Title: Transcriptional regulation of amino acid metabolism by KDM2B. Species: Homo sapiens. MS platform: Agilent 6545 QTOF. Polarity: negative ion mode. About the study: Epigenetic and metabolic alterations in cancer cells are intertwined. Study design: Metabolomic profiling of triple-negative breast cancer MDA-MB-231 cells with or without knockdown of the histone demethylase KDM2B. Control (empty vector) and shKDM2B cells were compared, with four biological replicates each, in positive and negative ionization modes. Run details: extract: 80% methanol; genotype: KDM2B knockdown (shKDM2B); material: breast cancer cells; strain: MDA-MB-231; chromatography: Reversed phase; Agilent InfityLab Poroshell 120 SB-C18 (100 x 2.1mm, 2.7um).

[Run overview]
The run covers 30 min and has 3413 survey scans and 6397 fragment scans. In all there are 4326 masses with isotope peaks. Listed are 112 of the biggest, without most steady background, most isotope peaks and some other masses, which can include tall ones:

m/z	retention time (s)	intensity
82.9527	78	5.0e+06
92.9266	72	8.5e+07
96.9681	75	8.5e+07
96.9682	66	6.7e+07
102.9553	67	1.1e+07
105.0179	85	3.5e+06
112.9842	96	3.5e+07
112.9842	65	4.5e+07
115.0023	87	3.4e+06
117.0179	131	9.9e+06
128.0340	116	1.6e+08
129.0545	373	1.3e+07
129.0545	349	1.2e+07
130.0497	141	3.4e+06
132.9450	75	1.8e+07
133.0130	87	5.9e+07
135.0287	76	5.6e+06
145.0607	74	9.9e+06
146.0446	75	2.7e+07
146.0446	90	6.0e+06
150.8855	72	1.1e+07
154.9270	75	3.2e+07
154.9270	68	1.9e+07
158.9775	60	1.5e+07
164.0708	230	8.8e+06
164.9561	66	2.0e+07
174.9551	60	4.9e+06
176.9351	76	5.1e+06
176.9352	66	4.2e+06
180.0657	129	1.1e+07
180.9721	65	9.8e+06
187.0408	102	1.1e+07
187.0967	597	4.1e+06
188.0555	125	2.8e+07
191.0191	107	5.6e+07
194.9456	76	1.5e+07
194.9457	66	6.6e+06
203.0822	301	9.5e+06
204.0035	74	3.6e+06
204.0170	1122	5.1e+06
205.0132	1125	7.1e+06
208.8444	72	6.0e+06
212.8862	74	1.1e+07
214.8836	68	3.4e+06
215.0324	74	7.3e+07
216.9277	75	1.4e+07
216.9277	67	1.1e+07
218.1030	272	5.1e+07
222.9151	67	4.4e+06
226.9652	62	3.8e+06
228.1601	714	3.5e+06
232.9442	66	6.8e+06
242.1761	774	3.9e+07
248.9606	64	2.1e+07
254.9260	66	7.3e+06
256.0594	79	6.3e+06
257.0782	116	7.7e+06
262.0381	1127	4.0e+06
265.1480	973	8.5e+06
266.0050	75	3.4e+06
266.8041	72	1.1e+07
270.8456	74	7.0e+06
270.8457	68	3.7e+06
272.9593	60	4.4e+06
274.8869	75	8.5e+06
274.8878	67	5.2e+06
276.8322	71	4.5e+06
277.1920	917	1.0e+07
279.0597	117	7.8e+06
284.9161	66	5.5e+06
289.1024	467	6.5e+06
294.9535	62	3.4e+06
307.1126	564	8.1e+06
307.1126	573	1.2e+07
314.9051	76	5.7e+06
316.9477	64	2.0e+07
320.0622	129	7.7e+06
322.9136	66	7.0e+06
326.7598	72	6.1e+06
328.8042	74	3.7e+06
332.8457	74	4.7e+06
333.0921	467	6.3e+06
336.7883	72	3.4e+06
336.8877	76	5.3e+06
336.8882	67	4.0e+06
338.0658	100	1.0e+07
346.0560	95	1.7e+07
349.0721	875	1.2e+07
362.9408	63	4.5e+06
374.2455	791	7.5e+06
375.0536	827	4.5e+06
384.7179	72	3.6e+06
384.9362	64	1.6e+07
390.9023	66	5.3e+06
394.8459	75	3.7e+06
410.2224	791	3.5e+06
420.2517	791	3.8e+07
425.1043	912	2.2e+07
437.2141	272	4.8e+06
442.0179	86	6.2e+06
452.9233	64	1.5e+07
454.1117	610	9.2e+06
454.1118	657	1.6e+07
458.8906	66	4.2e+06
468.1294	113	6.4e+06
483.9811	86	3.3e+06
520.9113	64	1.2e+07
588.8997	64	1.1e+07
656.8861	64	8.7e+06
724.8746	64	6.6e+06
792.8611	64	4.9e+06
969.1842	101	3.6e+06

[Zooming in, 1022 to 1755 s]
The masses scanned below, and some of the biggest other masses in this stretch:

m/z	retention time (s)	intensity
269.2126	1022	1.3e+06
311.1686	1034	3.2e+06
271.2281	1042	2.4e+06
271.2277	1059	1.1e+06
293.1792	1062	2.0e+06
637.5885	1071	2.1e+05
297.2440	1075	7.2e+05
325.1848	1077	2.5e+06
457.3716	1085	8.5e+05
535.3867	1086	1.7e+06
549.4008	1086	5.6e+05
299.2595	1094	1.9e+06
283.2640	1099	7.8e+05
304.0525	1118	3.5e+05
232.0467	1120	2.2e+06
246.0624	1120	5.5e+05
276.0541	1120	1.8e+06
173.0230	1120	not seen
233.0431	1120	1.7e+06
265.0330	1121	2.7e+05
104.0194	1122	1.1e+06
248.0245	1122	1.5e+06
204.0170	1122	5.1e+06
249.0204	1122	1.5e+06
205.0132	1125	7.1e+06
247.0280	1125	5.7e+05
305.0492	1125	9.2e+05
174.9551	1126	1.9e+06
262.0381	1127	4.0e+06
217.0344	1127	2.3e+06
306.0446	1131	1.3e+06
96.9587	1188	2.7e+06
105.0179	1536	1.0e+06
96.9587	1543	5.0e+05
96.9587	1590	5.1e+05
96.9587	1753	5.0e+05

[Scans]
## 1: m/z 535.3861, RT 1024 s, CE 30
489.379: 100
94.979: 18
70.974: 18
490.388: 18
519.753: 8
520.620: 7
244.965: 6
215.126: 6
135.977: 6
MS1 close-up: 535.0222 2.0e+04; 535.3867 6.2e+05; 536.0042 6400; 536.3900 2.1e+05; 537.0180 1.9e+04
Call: Formula candidates: C29H51N4O5-, score 0.09.

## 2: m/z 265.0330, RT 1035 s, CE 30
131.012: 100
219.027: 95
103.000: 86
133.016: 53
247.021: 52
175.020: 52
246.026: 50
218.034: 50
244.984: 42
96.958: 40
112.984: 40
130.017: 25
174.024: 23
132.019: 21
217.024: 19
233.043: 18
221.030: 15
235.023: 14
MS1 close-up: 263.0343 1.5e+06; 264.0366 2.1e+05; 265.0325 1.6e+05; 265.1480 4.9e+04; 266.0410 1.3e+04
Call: Neutral losses: H2O to 247.021, CH2O2 to 219.027.

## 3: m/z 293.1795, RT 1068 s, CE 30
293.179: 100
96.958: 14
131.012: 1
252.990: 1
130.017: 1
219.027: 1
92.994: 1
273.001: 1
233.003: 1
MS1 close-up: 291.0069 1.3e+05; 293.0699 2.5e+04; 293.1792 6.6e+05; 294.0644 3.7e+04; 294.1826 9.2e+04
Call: Tentatively Myristyl sulfate, CCCCCCCCCCCCCCOS(=O)(=O)O or a related isomer (C14H30O4S, [M-H]-).

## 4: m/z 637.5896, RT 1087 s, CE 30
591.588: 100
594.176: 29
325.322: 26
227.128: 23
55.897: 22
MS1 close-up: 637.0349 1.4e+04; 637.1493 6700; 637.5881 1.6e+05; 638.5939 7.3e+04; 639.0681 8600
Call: Ion formula probably C39H77N2O4-.

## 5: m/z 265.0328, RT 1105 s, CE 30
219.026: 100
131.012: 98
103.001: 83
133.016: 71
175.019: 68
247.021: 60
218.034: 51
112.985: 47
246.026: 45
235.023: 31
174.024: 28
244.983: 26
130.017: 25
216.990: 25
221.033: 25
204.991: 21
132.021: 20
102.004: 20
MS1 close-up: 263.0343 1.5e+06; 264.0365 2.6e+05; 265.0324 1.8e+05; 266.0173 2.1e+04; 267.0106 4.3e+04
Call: Neutral losses: H2O to 247.021, CH2O2 to 219.026.

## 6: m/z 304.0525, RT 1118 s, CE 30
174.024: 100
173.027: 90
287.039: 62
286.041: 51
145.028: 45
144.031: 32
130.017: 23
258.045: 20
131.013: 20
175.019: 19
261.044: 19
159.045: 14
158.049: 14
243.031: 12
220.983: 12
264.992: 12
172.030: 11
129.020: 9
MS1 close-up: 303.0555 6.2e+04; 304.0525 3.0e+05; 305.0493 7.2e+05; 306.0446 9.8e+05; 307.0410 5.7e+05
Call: Neutral losses: HNCO to 261.044, CH2O2 to 258.045.

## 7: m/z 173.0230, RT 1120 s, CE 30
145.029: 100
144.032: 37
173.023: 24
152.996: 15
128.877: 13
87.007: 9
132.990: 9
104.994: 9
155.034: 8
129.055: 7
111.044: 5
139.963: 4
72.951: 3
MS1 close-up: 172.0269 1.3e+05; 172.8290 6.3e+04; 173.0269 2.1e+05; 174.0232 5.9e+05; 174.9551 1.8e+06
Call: Ion C10H5O3-, likely [M-H]- of C10H6O3; structure open.
Peak formulas, by exact mass: 173.023: C10H5O3- precursor; 145.029: C9H5O2- (CO lost)
Structure candidates for C10H6O3 [M-H]-, most likely first: Lawsone, O=C1C=C(O)c2ccccc2C1=O 32%; 5-Hydroxy-1,4-naphthoquinone, O=C1C=CC(=O)c2c(O)cccc21 8%; 1-hydroxy-3-oxoindene-2-carbaldehyde, O=CC1=C(O)c2ccccc2C1=O 4%; 7-hydroxynaphthalene-1,2-dione, O=C1C=Cc2ccc(O)cc2C1=O 3%; other 53%

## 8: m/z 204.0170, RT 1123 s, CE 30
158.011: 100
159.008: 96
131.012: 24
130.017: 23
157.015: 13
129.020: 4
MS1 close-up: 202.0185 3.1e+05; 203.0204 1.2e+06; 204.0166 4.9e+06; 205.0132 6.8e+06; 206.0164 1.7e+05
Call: Neutral losses: CH2O2 to 158.011, C2H2O3 to 130.017.

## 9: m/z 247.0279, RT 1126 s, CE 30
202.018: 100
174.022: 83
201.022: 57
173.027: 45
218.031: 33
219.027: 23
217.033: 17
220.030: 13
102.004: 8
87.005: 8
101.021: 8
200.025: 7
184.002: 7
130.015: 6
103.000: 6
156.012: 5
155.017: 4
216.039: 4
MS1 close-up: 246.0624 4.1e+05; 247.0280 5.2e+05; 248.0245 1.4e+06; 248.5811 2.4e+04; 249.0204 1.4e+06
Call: Neutral losses: CH2O2 to 201.022, C2H2O3 to 173.027.

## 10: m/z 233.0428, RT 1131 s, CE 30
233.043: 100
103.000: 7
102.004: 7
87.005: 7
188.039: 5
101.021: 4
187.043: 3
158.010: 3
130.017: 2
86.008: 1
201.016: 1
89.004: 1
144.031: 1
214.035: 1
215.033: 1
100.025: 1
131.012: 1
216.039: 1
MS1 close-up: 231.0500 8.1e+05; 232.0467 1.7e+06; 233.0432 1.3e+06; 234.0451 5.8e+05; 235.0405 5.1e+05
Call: Neutral losses: CH4O to 201.016, C2H5NO2 to 158.010.

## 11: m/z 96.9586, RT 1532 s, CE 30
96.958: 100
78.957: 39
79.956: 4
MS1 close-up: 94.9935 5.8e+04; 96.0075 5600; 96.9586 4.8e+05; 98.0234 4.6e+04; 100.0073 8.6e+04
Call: Reads as inorganic or metal-containing ion.

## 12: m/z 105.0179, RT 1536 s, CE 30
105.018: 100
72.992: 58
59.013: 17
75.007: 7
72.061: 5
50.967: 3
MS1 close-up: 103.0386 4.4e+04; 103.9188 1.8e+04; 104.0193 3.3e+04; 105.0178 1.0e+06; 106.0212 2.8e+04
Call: Neutral losses: CH2O to 75.007, CH4O to 72.992, CH2O2 to 59.013.

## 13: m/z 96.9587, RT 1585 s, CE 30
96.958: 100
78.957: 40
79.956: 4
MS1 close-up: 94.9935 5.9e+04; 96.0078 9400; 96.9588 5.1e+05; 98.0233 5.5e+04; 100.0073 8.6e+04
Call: Reads as inorganic or metal-containing ion.

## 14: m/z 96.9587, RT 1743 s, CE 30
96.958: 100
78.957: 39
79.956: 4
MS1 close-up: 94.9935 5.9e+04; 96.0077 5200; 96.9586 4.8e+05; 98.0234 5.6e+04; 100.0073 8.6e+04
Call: Reads as inorganic or metal-containing ion.

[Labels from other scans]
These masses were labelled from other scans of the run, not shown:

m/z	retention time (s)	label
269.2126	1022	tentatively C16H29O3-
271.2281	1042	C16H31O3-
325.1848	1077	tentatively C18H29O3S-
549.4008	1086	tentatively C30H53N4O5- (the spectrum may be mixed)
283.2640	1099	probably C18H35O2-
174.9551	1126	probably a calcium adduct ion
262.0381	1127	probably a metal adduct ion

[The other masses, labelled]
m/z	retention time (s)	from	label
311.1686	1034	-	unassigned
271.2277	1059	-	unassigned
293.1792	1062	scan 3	tentatively Myristyl sulfate or an isomer, C14H30O4S [M-H]-, usually a lab contaminant
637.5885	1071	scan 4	tentatively C39H77N2O4-
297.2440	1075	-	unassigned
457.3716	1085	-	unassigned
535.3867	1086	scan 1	unassigned
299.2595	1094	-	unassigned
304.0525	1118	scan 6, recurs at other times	unassigned (perhaps background, or a peak's tail)
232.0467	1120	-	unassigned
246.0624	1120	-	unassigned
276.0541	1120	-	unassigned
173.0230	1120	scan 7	probably C10H6O3 [M-H]- (not in the survey scan, so doubtful)
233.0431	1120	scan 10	unassigned
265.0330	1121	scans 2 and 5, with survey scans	probably an isotope peak of 263.0343
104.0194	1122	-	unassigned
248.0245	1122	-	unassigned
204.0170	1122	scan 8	unassigned
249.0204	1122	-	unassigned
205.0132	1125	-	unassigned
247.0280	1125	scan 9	unassigned
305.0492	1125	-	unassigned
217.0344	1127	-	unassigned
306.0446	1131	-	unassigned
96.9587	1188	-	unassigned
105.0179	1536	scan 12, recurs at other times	unassigned (perhaps background, or a peak's tail)
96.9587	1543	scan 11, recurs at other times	probably an inorganic or metal-containing ion (perhaps background, or a peak's tail)
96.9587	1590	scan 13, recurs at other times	probably an inorganic or metal-containing ion (perhaps background, or a peak's tail)
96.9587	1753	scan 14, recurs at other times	probably an inorganic or metal-containing ion (perhaps background, or a peak's tail)